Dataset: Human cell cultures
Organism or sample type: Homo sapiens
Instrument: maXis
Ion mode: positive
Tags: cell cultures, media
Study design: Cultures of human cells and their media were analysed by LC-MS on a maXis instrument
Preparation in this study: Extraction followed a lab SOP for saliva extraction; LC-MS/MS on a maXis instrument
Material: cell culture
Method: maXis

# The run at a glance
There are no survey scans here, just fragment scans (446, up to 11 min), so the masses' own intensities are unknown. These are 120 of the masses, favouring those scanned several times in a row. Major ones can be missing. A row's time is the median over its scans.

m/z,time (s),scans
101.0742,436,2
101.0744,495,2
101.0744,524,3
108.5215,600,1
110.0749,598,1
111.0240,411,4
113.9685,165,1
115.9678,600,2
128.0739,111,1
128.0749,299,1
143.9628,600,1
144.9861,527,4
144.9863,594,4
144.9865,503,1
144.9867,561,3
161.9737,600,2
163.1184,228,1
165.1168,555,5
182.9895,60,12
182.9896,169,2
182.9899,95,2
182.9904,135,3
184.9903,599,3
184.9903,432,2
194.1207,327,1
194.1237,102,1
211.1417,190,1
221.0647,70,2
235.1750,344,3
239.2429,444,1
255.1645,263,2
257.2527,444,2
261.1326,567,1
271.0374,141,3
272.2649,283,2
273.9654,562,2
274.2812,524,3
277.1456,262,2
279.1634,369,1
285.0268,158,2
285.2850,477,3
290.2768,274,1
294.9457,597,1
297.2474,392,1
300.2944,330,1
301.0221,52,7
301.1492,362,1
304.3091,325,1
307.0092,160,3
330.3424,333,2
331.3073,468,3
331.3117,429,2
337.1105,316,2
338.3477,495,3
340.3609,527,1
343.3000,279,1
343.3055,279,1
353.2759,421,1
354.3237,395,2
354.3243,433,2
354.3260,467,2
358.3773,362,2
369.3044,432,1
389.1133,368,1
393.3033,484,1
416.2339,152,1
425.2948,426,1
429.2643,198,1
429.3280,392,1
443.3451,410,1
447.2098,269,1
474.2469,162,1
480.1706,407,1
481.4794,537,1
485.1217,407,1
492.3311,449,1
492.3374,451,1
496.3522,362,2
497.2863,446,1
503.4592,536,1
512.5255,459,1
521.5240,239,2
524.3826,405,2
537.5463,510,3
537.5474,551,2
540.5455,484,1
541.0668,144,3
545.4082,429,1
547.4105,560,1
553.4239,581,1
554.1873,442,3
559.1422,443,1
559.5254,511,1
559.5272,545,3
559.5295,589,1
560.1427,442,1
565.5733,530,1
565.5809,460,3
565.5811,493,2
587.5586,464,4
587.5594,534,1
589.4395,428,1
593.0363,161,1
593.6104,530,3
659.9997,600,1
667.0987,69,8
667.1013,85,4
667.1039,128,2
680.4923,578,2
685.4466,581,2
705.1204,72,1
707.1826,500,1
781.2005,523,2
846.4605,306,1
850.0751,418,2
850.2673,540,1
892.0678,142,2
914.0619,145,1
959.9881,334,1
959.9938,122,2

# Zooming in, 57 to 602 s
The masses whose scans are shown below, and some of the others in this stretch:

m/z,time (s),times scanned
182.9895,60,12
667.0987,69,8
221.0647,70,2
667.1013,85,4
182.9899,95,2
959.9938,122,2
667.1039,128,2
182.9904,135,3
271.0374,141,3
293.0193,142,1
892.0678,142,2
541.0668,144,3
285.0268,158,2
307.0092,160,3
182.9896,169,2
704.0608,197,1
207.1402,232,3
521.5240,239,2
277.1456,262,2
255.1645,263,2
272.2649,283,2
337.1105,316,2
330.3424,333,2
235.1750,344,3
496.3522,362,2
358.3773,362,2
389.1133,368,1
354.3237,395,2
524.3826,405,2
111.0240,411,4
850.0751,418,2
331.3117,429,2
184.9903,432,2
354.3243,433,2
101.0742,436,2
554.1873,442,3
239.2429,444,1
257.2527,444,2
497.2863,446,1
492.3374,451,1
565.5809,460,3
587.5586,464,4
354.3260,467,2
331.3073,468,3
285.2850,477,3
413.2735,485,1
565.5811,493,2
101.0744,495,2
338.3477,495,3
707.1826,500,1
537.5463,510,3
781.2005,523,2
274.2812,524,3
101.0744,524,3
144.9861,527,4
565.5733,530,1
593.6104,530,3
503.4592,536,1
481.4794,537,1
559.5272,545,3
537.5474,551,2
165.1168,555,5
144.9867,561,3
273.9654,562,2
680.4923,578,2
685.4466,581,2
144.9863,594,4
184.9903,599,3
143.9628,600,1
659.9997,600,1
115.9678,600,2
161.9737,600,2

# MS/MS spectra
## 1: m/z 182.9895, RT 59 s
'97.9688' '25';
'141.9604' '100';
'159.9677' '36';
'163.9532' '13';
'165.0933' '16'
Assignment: Reads as inorganic or metal-containing ion. This scan alone may not settle the call.

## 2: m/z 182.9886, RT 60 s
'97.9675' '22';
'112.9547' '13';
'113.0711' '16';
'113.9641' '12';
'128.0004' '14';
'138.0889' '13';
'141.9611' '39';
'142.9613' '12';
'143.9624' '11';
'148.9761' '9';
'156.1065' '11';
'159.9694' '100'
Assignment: Reads as inorganic or metal-containing ion.

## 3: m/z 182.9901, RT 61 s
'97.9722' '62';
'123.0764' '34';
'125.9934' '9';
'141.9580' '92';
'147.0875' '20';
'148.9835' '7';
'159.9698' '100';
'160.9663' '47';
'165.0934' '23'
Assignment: Reads as inorganic or metal-containing ion. This scan alone may not settle the call.

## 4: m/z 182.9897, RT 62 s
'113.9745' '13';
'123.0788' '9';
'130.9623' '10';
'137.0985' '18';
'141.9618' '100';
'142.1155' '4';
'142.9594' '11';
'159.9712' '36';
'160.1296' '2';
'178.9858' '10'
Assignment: Tentative composition C9H4NaOS+. This scan alone may not settle the call. Some main peaks are unassigned, so the spectrum may be mixed.

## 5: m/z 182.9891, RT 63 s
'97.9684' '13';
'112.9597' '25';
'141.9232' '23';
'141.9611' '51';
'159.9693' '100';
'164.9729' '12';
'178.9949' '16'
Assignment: Tentative composition C9H4NaOS+. This scan alone may not settle the call. Some main peaks are unassigned, so the spectrum may be mixed.

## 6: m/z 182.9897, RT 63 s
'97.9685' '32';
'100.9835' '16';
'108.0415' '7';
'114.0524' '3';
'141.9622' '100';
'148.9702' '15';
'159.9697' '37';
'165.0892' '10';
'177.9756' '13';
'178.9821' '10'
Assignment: Tentative composition C9H4NaOS+. This scan alone may not settle the call. Some main peaks are unassigned, so the spectrum may be mixed.

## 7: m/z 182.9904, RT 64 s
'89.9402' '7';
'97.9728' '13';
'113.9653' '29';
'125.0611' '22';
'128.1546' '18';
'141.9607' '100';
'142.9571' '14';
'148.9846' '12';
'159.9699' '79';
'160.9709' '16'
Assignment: Reads as inorganic or metal-containing ion.

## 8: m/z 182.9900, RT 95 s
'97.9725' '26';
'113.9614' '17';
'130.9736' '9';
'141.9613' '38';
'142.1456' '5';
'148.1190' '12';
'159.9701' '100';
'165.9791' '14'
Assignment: Reads as inorganic or metal-containing ion.

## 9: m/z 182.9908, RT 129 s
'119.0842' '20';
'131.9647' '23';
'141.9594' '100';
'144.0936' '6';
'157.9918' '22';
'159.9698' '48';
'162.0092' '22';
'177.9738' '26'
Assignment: Reads as inorganic or metal-containing ion. This scan alone may not settle the call.

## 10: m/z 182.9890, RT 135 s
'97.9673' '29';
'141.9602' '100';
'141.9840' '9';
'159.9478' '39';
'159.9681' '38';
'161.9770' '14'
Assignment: Probably not a sample metabolite as such: iron adduct ion, FeC5H7N2O2+.

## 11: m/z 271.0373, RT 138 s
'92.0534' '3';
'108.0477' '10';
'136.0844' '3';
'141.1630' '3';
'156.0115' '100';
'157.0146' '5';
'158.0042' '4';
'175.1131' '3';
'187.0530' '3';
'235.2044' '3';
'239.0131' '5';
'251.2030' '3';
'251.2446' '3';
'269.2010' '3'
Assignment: [M+H]+ of C9H10N4O2S2; best candidate, uncertain: sulfamethizole, Cc1nnc(NS(=O)(=O)c2ccc(N)cc2)s1.
Fragment ions:
- 156.0115 = C6H6NO2S+
Candidates for C9H10N4O2S2 [M+H]+, with the chance of each:
- sulfamethizole, Cc1nnc(NS(=O)(=O)c2ccc(N)cc2)s1 (69%)
- none of these (31%)

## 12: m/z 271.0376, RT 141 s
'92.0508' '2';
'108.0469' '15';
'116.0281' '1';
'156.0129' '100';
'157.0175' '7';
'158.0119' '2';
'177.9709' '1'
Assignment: Likely sulfamethizole, Cc1nnc(NS(=O)(=O)c2ccc(N)cc2)s1 (C9H10N4O2S2, [M+H]+).
Fragment ions:
- 156.0129 = C6H6NO2S+ (piece *S(=O)(=O)c1ccc(N)cc1)
Candidates for C9H10N4O2S2 [M+H]+, with the chance of each:
- sulfamethizole, Cc1nnc(NS(=O)(=O)c2ccc(N)cc2)s1 (72%)
- none of these (28%)

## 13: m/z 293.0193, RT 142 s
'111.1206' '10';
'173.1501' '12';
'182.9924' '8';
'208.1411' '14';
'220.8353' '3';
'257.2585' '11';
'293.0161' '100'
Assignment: Elutes with scan 12, and together they fit one molecule, C9H10N4O2S2, as [M+H]+ there and [M+Na]+ here. That would make the ion C9H10N4NaO2S2+.

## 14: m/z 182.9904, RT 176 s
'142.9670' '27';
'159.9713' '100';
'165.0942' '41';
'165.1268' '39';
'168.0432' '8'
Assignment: Reads as inorganic or metal-containing ion. This scan alone may not settle the call.

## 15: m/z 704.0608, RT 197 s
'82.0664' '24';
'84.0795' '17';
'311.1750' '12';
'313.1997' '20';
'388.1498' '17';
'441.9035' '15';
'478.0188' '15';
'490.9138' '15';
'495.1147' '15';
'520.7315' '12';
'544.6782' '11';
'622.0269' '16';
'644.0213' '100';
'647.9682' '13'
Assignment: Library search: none. No confident formula. Fragments with one fitting formula: 84.0795 C5H10N+, 82.0664 C5H8N+. Possible markers: 84.0795 (lysine or pipecolate immonium).

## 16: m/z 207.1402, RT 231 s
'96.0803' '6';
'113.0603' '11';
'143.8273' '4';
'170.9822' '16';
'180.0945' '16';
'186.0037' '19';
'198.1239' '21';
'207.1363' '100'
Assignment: Tentative composition C13H19O2+. This ion alone may not settle the call.

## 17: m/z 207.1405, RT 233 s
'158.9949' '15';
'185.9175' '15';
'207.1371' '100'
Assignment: Tentative composition C13H19O2+. This ion alone may not settle the call.

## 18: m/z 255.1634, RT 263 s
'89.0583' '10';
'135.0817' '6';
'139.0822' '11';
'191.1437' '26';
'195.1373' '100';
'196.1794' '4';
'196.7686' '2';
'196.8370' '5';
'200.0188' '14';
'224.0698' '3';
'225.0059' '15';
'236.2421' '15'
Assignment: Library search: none. Tentative formulas, best first: C14H23O4+, score 0.20.

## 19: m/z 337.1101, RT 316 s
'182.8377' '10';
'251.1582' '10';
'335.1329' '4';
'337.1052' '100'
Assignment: The ion is C18H18NaO5+. This ion alone may not settle the call.

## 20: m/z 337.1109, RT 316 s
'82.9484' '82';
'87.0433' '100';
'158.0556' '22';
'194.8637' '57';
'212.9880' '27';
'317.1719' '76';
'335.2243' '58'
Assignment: Tentative composition C18H18NaO5+. This ion alone may not settle the call.

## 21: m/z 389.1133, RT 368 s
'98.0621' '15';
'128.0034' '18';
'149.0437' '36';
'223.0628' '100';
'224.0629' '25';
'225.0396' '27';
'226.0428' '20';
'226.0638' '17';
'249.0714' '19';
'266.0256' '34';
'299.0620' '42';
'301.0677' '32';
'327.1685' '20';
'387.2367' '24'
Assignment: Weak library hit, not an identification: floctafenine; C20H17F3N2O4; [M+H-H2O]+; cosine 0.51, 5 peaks. No confident formula. Fragments with one fitting formula: 98.0621 C5H8NO+.

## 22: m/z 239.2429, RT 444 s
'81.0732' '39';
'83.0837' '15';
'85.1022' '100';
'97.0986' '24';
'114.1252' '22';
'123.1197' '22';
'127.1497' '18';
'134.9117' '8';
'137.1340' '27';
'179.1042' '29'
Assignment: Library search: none. No confident formula.

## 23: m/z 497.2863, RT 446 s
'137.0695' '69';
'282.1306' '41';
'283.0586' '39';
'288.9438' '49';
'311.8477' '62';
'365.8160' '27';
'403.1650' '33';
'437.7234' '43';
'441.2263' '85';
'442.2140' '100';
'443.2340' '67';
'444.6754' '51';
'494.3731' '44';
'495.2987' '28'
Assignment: Tentative composition C28H43NaO4P+. This ion alone may not settle the call.

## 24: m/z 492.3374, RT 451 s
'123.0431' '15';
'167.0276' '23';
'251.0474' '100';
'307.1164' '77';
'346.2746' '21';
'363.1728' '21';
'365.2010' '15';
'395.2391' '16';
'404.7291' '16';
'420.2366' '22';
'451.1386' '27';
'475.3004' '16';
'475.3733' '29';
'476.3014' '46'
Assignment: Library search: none. Tentative formulas, best first: C28H46NO6+, score 0.28. Losses from the precursor: C6H10O4 to 346.2746.

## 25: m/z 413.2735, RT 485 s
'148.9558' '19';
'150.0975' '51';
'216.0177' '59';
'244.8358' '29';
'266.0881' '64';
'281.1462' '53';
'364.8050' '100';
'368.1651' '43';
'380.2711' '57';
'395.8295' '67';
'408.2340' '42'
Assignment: Tentative composition C24H38NaO4+. This ion alone may not settle the call.

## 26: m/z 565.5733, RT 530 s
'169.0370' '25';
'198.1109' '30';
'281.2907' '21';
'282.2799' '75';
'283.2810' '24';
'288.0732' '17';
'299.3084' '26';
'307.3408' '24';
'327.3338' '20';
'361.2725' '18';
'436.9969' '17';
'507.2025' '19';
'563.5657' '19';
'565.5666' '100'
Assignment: Tentative composition C36H73N2O2+. This scan alone may not settle the call.

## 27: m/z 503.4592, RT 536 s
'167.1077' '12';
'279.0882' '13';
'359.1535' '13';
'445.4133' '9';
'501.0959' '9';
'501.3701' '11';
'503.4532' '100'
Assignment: The ion is C30H60N2NaO2+. This ion alone may not settle the call.

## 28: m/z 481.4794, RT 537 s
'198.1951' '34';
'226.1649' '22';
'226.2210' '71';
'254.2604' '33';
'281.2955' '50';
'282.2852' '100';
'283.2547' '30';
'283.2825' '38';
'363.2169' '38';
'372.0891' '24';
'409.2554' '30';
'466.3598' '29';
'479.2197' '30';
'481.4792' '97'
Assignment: Tentative composition C30H61N2O2+. This scan alone may not settle the call. Some main peaks are unassigned, so the spectrum may be mixed.

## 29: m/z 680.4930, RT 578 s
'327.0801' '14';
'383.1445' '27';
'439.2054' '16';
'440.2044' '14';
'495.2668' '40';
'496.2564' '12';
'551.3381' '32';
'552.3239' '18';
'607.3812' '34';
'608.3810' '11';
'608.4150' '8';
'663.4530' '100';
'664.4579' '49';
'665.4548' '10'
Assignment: Tentative composition C42H67NO4P+. This scan alone may not settle the call.
Fragment ions:
- 383.1445 = C22H24O4P+
- 439.2054 = C26H32O4P+
- 440.2044 = C25H31NO4P+
- 495.2668 = C30H40O4P+
- 552.3239 = C33H47NO4P+
- 663.4530 = C42H64O4P+

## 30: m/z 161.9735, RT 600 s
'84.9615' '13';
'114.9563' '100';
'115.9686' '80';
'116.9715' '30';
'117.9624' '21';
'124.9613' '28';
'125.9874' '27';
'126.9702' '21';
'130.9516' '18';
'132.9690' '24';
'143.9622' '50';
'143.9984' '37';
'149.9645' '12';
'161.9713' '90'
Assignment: Reads as inorganic or metal-containing ion. This scan alone may not settle the call.

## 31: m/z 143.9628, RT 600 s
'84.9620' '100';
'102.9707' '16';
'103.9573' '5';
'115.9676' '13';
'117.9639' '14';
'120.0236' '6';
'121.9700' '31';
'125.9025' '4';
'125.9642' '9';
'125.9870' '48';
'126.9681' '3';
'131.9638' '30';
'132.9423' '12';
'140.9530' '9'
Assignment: Reads as inorganic or metal-containing ion.

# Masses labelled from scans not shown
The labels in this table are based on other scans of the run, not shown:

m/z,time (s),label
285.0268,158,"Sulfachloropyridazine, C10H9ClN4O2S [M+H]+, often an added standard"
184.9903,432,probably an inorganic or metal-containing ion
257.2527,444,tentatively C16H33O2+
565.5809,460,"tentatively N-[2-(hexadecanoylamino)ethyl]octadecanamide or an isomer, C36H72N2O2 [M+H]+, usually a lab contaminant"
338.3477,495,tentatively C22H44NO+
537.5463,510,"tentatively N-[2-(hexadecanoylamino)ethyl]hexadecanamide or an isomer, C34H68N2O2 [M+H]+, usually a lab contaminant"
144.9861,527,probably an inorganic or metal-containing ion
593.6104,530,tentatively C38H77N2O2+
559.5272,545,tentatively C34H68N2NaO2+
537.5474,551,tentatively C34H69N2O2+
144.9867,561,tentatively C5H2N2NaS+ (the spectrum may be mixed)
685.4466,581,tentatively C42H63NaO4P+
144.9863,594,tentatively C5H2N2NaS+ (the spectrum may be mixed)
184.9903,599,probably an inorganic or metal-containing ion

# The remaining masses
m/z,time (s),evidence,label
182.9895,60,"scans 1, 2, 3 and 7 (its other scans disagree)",probably an inorganic or metal-containing ion
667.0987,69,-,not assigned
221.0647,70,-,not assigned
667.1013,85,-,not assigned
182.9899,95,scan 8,probably an inorganic or metal-containing ion
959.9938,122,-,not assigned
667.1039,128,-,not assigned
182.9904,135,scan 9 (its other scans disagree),probably an inorganic or metal-containing ion
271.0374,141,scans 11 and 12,"likely sulfamethizole, C9H10N4O2S2 [M+H]+, often an added standard"
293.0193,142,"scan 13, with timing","probably [M+Na]+ of the molecule that gives 271.0374 (likely sulfamethizole), often an added standard"
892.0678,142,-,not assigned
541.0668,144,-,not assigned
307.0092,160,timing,"probably [M+Na]+ of the molecule that gives 285.0268 (Sulfachloropyridazine), often an added standard"
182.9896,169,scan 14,probably an inorganic or metal-containing ion
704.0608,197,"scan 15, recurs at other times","not assigned (perhaps background, or a peak's tail)"
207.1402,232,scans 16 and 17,tentatively C13H19O2+
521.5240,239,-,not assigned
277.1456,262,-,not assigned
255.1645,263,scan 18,not assigned
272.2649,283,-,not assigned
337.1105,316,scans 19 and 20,probably C18H18NaO5+
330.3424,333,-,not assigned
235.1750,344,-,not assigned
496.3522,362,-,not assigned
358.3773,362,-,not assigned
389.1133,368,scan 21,not assigned
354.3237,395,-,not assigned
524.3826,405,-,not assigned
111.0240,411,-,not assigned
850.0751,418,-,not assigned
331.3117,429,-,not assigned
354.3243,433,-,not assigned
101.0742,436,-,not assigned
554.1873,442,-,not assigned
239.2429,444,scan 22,not assigned
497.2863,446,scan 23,tentatively C28H43NaO4P+
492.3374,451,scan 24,not assigned
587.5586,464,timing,"probably [M+Na]+ of the molecule that gives 565.5809 (tentatively N-[2-(hexadecanoylamino)ethyl]octadecanamide or an isomer), usually a lab contaminant"
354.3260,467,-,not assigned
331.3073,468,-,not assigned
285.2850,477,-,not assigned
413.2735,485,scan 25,tentatively C24H38NaO4+
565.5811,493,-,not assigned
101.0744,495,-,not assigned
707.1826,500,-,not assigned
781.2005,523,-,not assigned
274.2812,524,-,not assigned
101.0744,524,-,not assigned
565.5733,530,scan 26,tentatively C36H73N2O2+
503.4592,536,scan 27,probably C30H60N2NaO2+
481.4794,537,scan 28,tentatively C30H61N2O2+ (the spectrum may be mixed)
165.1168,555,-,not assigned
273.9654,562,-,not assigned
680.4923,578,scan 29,tentatively C42H67NO4P+
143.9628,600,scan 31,probably an inorganic or metal-containing ion
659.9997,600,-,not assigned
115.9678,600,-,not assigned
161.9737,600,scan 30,probably an inorganic or metal-containing ion

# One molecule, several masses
- At 141 s, 2 masses probably come from one molecule, likely sulfamethizole (C9H10N4O2S2), often an added standard: 271.0374 [M+H]+ and 293.0193 [M+Na]+.
- At 158 s, 2 masses probably come from one molecule, Sulfachloropyridazine (C10H9ClN4O2S), often an added standard: 285.0268 [M+H]+ and 307.0092 [M+Na]+.
- At 460 s, 2 masses probably come from one molecule, tentatively N-[2-(hexadecanoylamino)ethyl]octadecanamide or an isomer (C36H72N2O2), usually a lab contaminant: 565.5809 [M+H]+ and 587.5586 [M+Na]+.